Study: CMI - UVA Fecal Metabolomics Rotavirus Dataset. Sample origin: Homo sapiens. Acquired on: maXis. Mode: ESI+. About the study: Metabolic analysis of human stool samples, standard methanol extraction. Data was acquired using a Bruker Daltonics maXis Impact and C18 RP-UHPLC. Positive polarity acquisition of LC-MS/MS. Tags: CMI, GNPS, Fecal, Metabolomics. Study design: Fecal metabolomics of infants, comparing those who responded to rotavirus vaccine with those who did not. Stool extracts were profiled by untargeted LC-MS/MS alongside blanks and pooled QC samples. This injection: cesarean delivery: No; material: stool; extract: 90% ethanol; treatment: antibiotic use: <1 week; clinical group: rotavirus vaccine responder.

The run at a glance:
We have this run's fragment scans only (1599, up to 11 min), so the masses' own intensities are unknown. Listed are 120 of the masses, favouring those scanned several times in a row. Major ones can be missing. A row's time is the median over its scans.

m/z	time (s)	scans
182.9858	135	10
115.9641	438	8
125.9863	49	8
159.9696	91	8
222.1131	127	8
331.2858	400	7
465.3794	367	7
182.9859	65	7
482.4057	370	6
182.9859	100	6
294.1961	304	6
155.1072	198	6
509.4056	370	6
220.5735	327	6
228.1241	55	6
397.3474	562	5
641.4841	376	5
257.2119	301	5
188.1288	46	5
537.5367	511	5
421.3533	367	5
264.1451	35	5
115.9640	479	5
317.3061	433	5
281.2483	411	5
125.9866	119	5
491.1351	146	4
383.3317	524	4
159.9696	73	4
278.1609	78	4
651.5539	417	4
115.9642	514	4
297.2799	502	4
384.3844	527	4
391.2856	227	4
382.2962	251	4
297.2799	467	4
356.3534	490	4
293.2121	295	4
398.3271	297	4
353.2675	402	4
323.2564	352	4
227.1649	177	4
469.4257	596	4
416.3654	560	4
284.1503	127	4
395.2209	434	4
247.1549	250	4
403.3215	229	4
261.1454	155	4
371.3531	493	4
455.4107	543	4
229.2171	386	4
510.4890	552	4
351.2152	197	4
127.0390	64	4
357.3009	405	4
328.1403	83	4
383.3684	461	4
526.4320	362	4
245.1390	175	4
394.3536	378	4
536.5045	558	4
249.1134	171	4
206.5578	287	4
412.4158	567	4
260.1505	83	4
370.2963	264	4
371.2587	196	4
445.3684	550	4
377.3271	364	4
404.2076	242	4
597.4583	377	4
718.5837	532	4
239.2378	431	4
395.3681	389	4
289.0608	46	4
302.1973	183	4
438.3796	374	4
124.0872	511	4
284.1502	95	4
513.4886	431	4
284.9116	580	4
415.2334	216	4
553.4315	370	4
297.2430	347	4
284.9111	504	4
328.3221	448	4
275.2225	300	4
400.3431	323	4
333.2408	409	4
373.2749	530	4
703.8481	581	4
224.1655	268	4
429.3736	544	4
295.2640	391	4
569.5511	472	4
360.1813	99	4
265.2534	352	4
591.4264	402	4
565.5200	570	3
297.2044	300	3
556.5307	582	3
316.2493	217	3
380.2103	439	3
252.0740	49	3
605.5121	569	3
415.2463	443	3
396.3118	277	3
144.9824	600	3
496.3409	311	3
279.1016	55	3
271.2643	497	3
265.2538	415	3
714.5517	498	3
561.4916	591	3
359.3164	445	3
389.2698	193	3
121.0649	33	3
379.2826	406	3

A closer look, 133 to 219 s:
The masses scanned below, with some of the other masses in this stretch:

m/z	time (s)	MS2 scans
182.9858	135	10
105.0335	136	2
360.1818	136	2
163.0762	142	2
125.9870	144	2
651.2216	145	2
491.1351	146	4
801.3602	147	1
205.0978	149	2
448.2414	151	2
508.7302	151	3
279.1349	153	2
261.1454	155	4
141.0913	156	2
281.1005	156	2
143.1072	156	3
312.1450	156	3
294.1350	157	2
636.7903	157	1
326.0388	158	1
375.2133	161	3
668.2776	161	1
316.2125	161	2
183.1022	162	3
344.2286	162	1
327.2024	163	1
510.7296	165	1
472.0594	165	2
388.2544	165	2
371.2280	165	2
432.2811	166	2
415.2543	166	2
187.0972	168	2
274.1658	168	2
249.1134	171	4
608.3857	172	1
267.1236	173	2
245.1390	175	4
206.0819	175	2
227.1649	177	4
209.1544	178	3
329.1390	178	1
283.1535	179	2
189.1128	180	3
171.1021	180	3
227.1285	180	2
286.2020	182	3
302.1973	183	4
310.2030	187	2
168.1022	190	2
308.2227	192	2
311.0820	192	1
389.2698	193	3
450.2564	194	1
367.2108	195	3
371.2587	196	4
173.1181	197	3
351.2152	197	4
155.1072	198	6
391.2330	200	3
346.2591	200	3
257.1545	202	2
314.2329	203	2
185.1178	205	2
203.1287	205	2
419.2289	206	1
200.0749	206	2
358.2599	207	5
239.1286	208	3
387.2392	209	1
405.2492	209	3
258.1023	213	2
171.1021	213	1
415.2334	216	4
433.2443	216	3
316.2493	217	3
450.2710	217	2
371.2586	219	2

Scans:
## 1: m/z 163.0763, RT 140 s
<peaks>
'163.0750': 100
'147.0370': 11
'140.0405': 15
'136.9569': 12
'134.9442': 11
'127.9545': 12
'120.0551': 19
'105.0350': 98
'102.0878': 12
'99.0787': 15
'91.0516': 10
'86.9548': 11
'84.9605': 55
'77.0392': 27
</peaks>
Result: The ion is C10H11O2+. This scan alone may not settle the call.

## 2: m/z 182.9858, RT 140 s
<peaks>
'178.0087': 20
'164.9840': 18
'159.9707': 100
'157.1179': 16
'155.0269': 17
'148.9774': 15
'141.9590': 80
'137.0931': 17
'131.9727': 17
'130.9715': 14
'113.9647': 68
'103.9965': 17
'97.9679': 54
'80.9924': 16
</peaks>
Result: Likely inorganic or metal-containing ion. Estimated probability 0.65.

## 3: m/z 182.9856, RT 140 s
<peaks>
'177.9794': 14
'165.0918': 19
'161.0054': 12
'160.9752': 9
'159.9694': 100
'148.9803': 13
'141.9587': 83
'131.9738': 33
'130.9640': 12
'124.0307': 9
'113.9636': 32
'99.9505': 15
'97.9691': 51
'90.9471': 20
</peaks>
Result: Likely inorganic or metal-containing ion. Estimated probability 0.65.

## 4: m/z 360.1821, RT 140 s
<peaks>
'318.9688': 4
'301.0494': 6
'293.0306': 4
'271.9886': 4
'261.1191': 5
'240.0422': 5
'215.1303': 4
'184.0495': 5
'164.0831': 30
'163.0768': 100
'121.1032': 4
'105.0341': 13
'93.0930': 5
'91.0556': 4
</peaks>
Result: The ion is C20H26NO5+. This scan alone may not settle the call.

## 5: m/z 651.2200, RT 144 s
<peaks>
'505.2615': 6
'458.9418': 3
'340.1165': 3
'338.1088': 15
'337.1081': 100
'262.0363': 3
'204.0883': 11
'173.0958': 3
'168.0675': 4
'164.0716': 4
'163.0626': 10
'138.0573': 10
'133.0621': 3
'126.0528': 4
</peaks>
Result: Best ion formula, uncertain: C36H36NaO10+. Another ion of the same compound would help confirm this. Estimated probability 0.66.
Annotated peaks: 337.1081 C20H17O5+

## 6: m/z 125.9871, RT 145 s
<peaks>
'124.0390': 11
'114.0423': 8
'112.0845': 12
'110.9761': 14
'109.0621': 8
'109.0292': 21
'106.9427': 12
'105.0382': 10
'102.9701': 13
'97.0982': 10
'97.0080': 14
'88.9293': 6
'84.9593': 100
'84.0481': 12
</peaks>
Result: Likely inorganic or metal-containing ion. Estimated probability 0.80.

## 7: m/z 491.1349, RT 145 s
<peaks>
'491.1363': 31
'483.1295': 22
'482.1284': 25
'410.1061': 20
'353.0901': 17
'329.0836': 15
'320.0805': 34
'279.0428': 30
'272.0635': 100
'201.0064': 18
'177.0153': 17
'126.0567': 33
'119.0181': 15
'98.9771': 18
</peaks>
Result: Formula candidates: C23H22F3N4O3S+ 0.15.

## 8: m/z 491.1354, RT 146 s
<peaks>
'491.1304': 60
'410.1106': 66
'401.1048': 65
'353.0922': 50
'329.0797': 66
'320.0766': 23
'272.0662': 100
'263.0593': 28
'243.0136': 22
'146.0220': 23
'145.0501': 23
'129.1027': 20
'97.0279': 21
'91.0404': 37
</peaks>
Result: Fragments with one fitting formula: 129.1027 C6H13N2O+.

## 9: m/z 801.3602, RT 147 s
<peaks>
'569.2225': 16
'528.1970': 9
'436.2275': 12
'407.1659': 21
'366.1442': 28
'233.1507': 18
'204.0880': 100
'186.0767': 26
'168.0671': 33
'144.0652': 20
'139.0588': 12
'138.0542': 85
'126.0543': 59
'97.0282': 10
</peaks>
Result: Ion C32H57N4O19+, likely [M+H]+ of C32H56N4O19; structure open. Estimated probability 0.90. Likely class: Organooxygen compounds.
Annotated peaks: 366.1442 C20H20N3O4+; 233.1507 C10H21N2O4+; 186.0767 C8H12NO4+; 144.0652 C6H10NO3+; 138.0542 C7H8NO2+; 126.0543 C6H8NO2+; 97.0282 C5H5O2+

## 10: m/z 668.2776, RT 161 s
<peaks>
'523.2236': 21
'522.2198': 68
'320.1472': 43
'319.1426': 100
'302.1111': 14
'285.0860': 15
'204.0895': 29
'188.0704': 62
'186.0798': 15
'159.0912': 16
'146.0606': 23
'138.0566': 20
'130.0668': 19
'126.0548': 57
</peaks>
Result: Mass differences fit C6H10O4 to 522.2198. Fragments with one fitting formula: 159.0912 C10H11N2+.

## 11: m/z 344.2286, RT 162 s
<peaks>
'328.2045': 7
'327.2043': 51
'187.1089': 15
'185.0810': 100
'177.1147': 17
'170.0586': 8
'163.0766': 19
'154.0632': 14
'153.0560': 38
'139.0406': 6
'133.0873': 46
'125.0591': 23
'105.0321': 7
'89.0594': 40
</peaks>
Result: Likely heptaethylene glycol, OCCOCCOCCOCCOCCOCCOCCO (C14H30O8, [M+NH4]+). Estimated probability 0.89. Likely class: Organooxygen compounds. This scan alone may not settle the call.
Annotated peaks: 185.0810 C9H13O4+; 177.1147 C11H15NO+•; 154.0632 C8H10O3+•; 125.0591 C7H9O2+; 89.0594 C4H9O2+ (*CCOCCO)
Structure candidates for C14H30O8 [M+NH4]+, most likely first: 0.89 heptaethylene glycol, OCCOCCOCCOCCOCCOCCOCCO; 0.11 something else

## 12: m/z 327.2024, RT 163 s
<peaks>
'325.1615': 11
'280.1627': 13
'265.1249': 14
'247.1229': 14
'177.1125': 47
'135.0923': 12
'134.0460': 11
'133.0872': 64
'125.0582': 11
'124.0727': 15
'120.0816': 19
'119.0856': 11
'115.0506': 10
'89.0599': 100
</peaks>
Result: Appears at about the same time as scan 11, and together they fit one molecule, C14H30O8, as [M+NH4]+ there and [M+H]+ here. Without that clue: Fragments with one fitting formula: 135.0923 C8H11N2+, 120.0816 C8H10N+, 119.0856 C9H11+, 115.0506 C4H7N2O2+, 89.0599 C4H9O2+.

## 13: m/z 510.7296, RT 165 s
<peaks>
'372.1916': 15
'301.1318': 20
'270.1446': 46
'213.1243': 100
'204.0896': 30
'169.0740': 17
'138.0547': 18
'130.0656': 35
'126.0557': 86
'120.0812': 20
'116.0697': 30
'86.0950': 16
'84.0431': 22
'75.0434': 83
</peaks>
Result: Fragments with one fitting formula: 130.0656 C9H8N+, 126.0557 C6H8NO2+, 120.0812 C8H10N+, 75.0434 C3H7O2+.

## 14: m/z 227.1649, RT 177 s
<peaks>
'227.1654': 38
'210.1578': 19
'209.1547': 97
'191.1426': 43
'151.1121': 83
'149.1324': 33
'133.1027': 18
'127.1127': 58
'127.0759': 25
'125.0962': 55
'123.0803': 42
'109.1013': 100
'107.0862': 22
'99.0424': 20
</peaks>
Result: The ion is C13H23O3+. Estimated probability 1.00.
Annotated peaks: 227.1654 C13H23O3+ (precursor); 209.1547 C13H21O2+ loss of H2O; 191.1426 C13H19O+ loss of 2 H2O; 151.1121 C10H15O+ loss of C3H8O2; 149.1324 C11H17+ loss of C2H6O3; 127.1127 C8H15O+; 127.0759 C7H11O2+; 125.0962 C8H13O+; 123.0803 C8H11O+; 109.1013 C8H13+; 107.0862 C8H11+

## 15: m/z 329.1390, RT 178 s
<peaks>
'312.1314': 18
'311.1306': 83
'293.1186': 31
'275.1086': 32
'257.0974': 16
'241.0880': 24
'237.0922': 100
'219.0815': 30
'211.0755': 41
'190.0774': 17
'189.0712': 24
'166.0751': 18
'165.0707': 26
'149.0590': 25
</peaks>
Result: Mass differences fit 2 H2O to 293.1186. Fragments with one fitting formula: 165.0707 C13H9+.

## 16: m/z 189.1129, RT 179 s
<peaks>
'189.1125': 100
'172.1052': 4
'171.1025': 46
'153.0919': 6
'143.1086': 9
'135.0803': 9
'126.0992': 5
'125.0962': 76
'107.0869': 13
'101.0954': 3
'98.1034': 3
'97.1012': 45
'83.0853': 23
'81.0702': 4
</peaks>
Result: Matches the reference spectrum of Azelaic acid. Formula C9H16O4, ion [M+H]+, structure O=C(O)CCCCCCCC(=O)O. Compound class: Lipids and lipid-like molecules / Fatty Acyls.
Annotated peaks: 189.1125 C9H17O4+ (precursor); 171.1025 C9H15O3+ loss of H2O; 153.0919 C9H13O2+ loss of 2 H2O; 135.0803 C9H11O+ loss of 3 H2O; 125.0962 C8H13O+ loss of CH2O2 + H2O; 97.1012 C7H13+ loss of C2H4O4; 83.0853 C6H11+

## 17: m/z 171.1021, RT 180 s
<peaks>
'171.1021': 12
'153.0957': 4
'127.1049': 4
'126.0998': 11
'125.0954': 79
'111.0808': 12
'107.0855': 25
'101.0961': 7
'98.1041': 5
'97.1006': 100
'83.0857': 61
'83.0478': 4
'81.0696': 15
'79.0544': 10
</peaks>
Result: Appears at about the same time as scan 16, and the two masses fit one molecule, C9H16O4, as [M+H]+ there and [M+H-H2O]+ here. So this ion is probably C9H15O3+.
Annotated peaks: 171.1021 C9H15O3+ (precursor); 125.0954 C8H13O+ loss of CH2O2; 111.0808 C7H11O+ loss of C2H4O2; 107.0855 C8H11+ loss of CH2O2 + H2O; 101.0961 C6H13O+ loss of C3H2O2; 97.1006 C7H13+ loss of C2H2O3; 83.0857 C6H11+ loss of C3H4O3; 81.0696 C6H9+ loss of C3H6O3; 79.0544 C6H7+ loss of C3H8O3
Structure candidates for C9H14O3 [M+H]+, most likely first: 0.06 3-butyl-3-methyloxolane-2,5-dione, CCCCC1(C)CC(=O)OC1=O; 0.04 4-butyloxane-2,6-dione, CCCCC1CC(=O)OC(=O)C1; 0.90 something else

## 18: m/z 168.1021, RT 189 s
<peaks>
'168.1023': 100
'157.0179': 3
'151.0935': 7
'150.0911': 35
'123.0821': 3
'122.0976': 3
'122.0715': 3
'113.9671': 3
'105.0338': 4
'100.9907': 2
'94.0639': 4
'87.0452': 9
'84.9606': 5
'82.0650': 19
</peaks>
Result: The ion is C9H14NO2+. This scan alone may not settle the call. Estimated probability 0.96.
Annotated peaks: 168.1023 C9H14NO2+ (precursor); 150.0911 C9H12NO+ loss of H2O; 105.0338 C7H5O+; 82.0650 C5H8N+ loss of C4H6O2

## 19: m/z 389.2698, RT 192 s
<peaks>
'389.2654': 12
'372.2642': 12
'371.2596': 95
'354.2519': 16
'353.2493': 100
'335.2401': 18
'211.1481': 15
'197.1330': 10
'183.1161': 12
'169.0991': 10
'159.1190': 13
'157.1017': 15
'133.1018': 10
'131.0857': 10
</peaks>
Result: The ion is C24H37O4+. Estimated probability 1.00. Likely class: Steroids and steroid derivatives.
Annotated peaks: 389.2654 C24H37O4+ (precursor); 371.2596 C24H35O3+ loss of H2O; 353.2493 C24H33O2+ loss of 2 H2O; 211.1481 C16H19+; 197.1330 C15H17+; 183.1161 C14H15+; 157.1017 C12H13+; 133.1018 C10H13+; 131.0857 C10H11+

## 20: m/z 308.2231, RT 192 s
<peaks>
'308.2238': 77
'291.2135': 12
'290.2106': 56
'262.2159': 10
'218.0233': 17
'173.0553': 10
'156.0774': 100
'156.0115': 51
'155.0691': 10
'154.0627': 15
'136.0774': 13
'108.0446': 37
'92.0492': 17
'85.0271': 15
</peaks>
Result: Ion C18H30NO3+, likely [M+H]+ of C18H29NO3; structure open. Estimated probability 0.92.
Annotated peaks: 308.2238 C18H30NO3+ (precursor); 290.2106 C18H28NO2+ loss of H2O; 262.2159 C17H28NO+ loss of CH2O2; 154.0627 C8H10O3+•; 108.0446 C6H6NO+; 92.0492 C6H6N+

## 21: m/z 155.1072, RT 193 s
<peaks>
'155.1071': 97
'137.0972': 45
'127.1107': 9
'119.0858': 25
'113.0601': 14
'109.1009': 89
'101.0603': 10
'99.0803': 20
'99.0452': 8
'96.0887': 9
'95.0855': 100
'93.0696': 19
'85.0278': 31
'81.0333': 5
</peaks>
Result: The ion is C9H15O2+. Estimated probability 1.00.
Annotated peaks: 155.1071 C9H15O2+ (precursor); 137.0972 C9H13O+ loss of H2O; 119.0858 C9H11+ loss of 2 H2O; 113.0601 C6H9O2+ loss of C3H6; 109.1009 C8H13+ loss of CH2O2; 101.0603 C5H9O2+ loss of C4H6; 99.0803 C6H11O+ loss of C3H4O; 95.0855 C7H11+ loss of C2H4O2; 93.0696 C7H9+ loss of C2H6O2; 85.0278 C4H5O2+ loss of C5H10; 81.0333 C5H5O+ loss of C4H10O

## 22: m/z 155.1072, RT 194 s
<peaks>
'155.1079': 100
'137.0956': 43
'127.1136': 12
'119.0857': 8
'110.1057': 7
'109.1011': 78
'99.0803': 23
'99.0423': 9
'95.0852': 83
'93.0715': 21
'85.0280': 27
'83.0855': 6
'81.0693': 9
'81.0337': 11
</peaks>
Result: The ion is C9H15O2+. Estimated probability 1.00.
Annotated peaks: 155.1079 C9H15O2+ (precursor); 137.0956 C9H13O+ loss of H2O; 119.0857 C9H11+ loss of 2 H2O; 109.1011 C8H13+ loss of CH2O2; 99.0803 C6H11O+ loss of C3H4O; 95.0852 C7H11+ loss of C2H4O2; 85.0280 C4H5O2+ loss of C5H10; 83.0855 C6H11+ loss of C3H4O2; 81.0693 C6H9+ loss of C3H6O2; 81.0337 C5H5O+ loss of C4H10O

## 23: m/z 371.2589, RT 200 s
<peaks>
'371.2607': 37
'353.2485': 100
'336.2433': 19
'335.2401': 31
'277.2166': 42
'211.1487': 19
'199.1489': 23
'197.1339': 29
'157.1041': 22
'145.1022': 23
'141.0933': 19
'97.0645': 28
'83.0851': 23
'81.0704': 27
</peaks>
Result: The ion is C24H35O3+. Estimated probability 1.00.
Annotated peaks: 371.2607 C24H35O3+ (precursor); 353.2485 C24H33O2+ loss of H2O; 277.2166 C18H29O2+ loss of C6H6O; 211.1487 C16H19+; 199.1489 C15H19+; 145.1022 C11H13+; 97.0645 C6H9O+; 83.0851 C6H11+; 81.0704 C6H9+
Structure candidates, most likely first: 0.17 3-oxochola-4,6-dien-24-oate, CC(CCC(=O)O)C1CCC2C3C=CC4=CC(=O)CCC4(C)C3CCC12C as [M+H]+; 0.10 7-Ketodeoxycholic acid, CC(CCC(=O)O)C1CCC2C3C(=O)CC4CC(O)CCC4(C)C3CC(O)C12C as [M+H-2H2O]+; 0.73 something else

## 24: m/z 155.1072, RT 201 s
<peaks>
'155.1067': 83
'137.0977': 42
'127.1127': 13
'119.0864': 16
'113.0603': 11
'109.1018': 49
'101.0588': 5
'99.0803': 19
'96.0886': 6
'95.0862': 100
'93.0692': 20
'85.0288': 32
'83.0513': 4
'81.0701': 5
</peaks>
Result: Ion C9H15O2+, likely [M+H]+ of C9H14O2; structure open. Estimated probability 0.92.
Annotated peaks: 155.1067 C9H15O2+ (precursor); 127.1127 C8H15O+ loss of CO; 119.0864 C9H11+ loss of 2 H2O; 113.0603 C6H9O2+ loss of C3H6; 109.1018 C8H13+ loss of CH2O2; 99.0803 C6H11O+ loss of C3H4O; 95.0862 C7H11+ loss of C2H4O2; 93.0692 C7H9+ loss of C2H6O2; 85.0288 C4H5O2+ loss of C5H10; 81.0701 C6H9+ loss of C3H6O2
Structure candidates for C9H14O2 [M+H]+, most likely first: 0.14 5-pent-1-enyloxolan-2-one, CCCC=CC1CCC(=O)O1; 0.04 5-(3-methylbut-1-enyl)oxolan-2-one, CC(C)C=CC1CCC(=O)O1; 0.82 something else

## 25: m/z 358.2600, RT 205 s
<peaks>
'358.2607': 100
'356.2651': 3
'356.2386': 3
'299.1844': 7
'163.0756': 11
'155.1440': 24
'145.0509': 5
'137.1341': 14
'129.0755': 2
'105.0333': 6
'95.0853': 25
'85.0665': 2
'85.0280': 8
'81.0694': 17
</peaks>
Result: The ion is C19H36NO5+. Estimated probability 1.00.
Annotated peaks: 358.2607 C19H36NO5+ (precursor); 299.1844 C16H27O5+ loss of C3H9N; 163.0756 C10H11O2+; 155.1440 C10H19O+; 105.0333 C7H5O+; 95.0853 C7H11+; 85.0280 C4H5O2+; 81.0694 C6H9+

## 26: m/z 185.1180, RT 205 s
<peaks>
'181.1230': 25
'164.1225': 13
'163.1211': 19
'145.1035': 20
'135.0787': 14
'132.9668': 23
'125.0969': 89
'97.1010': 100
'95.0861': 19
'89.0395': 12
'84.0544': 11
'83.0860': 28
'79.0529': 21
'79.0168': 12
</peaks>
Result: The ion is C10H17O3+. Estimated probability 0.98.
Annotated peaks: 125.0969 C8H13O+ loss of C2H4O2; 97.1010 C7H13+ loss of C3H4O3; 95.0861 C7H11+ loss of C3H6O3; 89.0395 C7H5+; 83.0860 C6H11+

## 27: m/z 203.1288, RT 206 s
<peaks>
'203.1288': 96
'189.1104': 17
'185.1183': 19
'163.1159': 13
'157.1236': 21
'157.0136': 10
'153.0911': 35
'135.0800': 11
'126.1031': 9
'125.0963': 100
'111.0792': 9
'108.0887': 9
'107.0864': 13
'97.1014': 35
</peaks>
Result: Ion C10H19O4+, likely [M+H]+ of C10H18O4; structure open. Estimated probability 0.93.
Annotated peaks: 203.1288 C10H19O4+ (precursor); 185.1183 C10H17O3+ loss of H2O; 153.0911 C9H13O2+; 135.0800 C9H11O+; 125.0963 C8H13O+ loss of C2H6O3; 107.0864 C8H11+; 97.1014 C7H13+
Structure candidates for C10H18O4 [M+H]+, most likely first: 0.48 COC(=O)CCCCCCCC(=O)O; 0.19 Sebacic acid, O=C(O)CCCCCCCCC(=O)O; 0.33 something else

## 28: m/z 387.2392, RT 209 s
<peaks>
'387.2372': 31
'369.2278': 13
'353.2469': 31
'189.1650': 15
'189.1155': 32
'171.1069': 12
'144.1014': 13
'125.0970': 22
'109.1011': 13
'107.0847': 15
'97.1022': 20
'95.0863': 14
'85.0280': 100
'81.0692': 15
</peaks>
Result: Best ion formula, uncertain: C20H35O7+. Estimated probability 0.53.
Annotated peaks: 387.2372 C20H35O7+ (precursor); 369.2278 C20H33O6+ loss of H2O; 189.1650 C14H21+; 125.0970 C8H13O+; 109.1011 C8H13+; 107.0847 C8H11+; 97.1022 C7H13+; 95.0863 C7H11+; 85.0280 C4H5O2+; 81.0692 C6H9+

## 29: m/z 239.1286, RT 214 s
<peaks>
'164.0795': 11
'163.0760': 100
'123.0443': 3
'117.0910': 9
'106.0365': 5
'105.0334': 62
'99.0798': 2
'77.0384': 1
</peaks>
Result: Ion C13H19O4+, likely [M+H]+ of C13H18O4; structure open. Estimated probability 1.00. Likely class: Benzene and substituted derivatives.
Annotated peaks: 163.0760 C10H11O2+ loss of C3H8O2; 117.0910 C6H13O2+; 105.0334 C7H5O+

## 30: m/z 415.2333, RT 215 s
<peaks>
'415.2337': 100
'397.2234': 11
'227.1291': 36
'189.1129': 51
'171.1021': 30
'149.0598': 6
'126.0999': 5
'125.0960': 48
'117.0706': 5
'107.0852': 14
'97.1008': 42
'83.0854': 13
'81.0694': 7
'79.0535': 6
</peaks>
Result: The ion is C21H35O8+. Estimated probability 0.96.
Annotated peaks: 415.2337 C21H35O8+ (precursor); 397.2234 C21H33O7+ loss of H2O; 227.1291 C12H19O4+; 189.1129 C9H17O4+; 171.1021 C9H15O3+; 149.0598 C9H9O2+; 125.0960 C8H13O+; 117.0706 C9H9+; 107.0852 C8H11+; 97.1008 C7H13+; 83.0854 C6H11+; 81.0694 C6H9+; 79.0535 C6H7+

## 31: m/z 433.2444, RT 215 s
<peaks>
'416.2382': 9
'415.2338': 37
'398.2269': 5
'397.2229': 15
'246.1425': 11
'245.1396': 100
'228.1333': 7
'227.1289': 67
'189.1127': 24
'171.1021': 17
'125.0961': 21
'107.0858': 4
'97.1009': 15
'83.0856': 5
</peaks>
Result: Best ion formula, uncertain: C21H37O9+.
Annotated peaks: 415.2338 C21H35O8+ loss of H2O; 397.2229 C21H33O7+ loss of 2 H2O; 245.1396 C12H21O5+; 227.1289 C12H19O4+; 189.1127 C9H17O4+; 171.1021 C9H15O3+; 125.0961 C8H13O+; 107.0858 C8H11+; 97.1009 C7H13+; 83.0856 C6H11+

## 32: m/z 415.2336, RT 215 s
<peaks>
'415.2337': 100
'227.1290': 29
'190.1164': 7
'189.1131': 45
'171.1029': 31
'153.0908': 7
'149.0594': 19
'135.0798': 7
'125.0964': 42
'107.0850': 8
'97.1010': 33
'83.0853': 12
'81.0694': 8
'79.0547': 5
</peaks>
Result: The ion is C21H35O8+. May be an in-source fragment. Estimated probability 0.96.
Annotated peaks: 415.2337 C21H35O8+ (precursor); 227.1290 C12H19O4+; 189.1131 C9H17O4+; 153.0908 C9H13O2+; 149.0594 C9H9O2+; 135.0798 C9H11O+; 125.0964 C8H13O+; 107.0850 C8H11+; 97.1010 C7H13+; 83.0853 C6H11+; 81.0694 C6H9+; 79.0547 C6H7+

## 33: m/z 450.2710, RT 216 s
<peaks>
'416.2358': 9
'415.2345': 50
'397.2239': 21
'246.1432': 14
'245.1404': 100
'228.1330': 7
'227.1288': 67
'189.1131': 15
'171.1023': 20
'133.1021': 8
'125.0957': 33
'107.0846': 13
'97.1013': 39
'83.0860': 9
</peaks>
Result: The ion is C21H40NO9+. Estimated probability 1.00. Likely class: Glycerolipids.
Annotated peaks: 415.2345 C21H35O8+ loss of H2O + NH3; 397.2239 C21H33O7+ loss of 2 H2O + NH3; 245.1404 C15H19NO2+•; 227.1288 C12H19O4+; 189.1131 C9H17O4+; 171.1023 C9H15O3+; 133.1021 C10H13+; 125.0957 C8H13O+; 97.1013 C7H13+; 83.0860 C6H11+

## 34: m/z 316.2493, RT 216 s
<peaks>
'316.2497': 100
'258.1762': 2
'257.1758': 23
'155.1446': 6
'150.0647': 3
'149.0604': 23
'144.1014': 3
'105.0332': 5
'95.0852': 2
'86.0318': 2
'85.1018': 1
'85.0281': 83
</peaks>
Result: CAR 10:0, C17H33NO4, [M+H]+; acylcarnitine by its class-specific fragments.
Annotated peaks: 316.2497 C17H34NO4+ (precursor); 257.1758 C14H25O4+ loss of C3H9N; 149.0604 C9H9O2+; 105.0332 C7H5O+; 85.0281 C4H5O2+

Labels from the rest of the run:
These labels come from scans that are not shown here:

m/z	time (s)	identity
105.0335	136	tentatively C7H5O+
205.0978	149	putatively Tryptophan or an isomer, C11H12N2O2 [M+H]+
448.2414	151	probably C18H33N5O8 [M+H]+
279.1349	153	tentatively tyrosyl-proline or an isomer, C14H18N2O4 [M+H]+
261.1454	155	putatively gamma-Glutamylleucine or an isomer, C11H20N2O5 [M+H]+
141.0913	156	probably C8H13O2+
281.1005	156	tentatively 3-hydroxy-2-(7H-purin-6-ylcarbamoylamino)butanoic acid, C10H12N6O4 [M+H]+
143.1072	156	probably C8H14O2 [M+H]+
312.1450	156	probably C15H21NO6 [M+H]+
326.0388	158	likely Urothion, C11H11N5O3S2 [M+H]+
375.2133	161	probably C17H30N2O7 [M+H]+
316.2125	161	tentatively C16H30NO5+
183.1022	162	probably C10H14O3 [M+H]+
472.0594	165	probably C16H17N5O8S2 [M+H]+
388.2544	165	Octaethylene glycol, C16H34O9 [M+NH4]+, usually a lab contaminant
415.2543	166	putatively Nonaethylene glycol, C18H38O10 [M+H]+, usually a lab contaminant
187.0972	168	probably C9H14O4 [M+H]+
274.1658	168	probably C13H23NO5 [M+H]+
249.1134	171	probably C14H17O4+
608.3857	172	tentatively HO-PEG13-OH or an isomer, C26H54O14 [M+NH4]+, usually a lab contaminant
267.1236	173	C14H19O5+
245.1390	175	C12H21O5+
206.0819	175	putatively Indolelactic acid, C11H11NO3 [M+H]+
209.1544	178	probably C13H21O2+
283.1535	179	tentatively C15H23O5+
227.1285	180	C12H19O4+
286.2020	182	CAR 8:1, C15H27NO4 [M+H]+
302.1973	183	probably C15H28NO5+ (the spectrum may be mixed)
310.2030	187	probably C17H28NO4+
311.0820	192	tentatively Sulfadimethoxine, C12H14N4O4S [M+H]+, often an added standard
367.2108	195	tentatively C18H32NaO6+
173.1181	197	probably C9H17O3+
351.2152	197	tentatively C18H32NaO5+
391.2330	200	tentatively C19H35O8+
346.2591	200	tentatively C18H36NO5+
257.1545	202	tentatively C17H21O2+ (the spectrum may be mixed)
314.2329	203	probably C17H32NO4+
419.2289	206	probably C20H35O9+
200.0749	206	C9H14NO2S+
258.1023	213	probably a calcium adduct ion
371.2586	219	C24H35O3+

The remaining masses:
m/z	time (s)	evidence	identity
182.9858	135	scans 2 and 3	probably an inorganic or metal-containing ion
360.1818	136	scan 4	probably C20H26NO5+
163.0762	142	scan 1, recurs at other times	probably C10H11O2+ (perhaps background, or a peak's tail)
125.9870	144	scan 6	probably an inorganic or metal-containing ion
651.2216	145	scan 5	tentatively C36H36NaO10+
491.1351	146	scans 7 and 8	no label
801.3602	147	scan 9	probably C32H56N4O19 [M+H]+
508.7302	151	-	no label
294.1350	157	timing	probably [M+H-H2O]+ of the molecule that gives 312.1450 (C15H21NO6)
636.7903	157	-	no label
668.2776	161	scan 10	no label
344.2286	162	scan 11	likely heptaethylene glycol, C14H30O8 [M+NH4]+, usually a lab contaminant
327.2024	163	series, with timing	probably [M+H]+ of the molecule that gives 344.2286 (likely heptaethylene glycol), usually a lab contaminant
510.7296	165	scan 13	no label
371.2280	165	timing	probably [M+H]+ of the molecule that gives 388.2544 (Octaethylene glycol), usually a lab contaminant
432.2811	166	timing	probably [M+NH4]+ of the molecule that gives 415.2543 (putatively Nonaethylene glycol), usually a lab contaminant
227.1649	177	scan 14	C13H23O3+
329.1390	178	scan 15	no label
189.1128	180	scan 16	putatively Azelaic acid, C9H16O4 [M+H]+
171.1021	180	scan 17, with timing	probably [M+H-H2O]+ of the molecule that gives 189.1128 (putatively Azelaic acid)
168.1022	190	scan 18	probably C9H14NO2+
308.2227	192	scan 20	probably C18H29NO3 [M+H]+
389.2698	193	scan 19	C24H37O4+
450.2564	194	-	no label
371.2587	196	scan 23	C24H35O3+
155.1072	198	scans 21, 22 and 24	probably C9H14O2 [M+H]+
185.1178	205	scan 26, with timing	probably [M+H-H2O]+ of the molecule that gives 203.1287 (C10H18O4)
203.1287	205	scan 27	probably C10H18O4 [M+H]+
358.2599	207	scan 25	C19H36NO5+
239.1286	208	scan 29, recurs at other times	probably C13H18O4 [M+H]+ (perhaps background, or a peak's tail)
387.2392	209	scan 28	tentatively C20H35O7+
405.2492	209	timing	probably [2M+H]+ of the molecule that gives 203.1287 (C10H18O4)
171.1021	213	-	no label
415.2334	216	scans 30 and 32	C21H35O8+
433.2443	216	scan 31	tentatively C21H37O9+
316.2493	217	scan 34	CAR 10:0, C17H33NO4 [M+H]+
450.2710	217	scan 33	C21H40NO9+

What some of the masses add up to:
- At 156 s, 2 masses probably come from one molecule, C15H21NO6: 312.1450 [M+H]+ and 294.1350 [M+H-H2O]+.
- At 162 s, 2 masses probably come from one molecule, likely heptaethylene glycol (C14H30O8), usually a lab contaminant: 344.2286 [M+NH4]+ and 327.2024 [M+H]+.
- At 165 s, 2 masses probably come from one molecule, Octaethylene glycol (C16H34O9), usually a lab contaminant: 388.2544 [M+NH4]+ and 371.2280 [M+H]+.
- At 166 s, 2 masses probably come from one molecule, putatively Nonaethylene glycol (C18H38O10), usually a lab contaminant: 415.2543 [M+H]+ and 432.2811 [M+NH4]+.
- At 180 s, 2 masses probably come from one molecule, putatively Azelaic acid (C9H16O4): 189.1128 [M+H]+ and 171.1021 [M+H-H2O]+.
- At 205 s, 3 masses probably come from one molecule, C10H18O4: 203.1287 [M+H]+, 185.1178 [M+H-H2O]+ and 405.2492 [2M+H]+.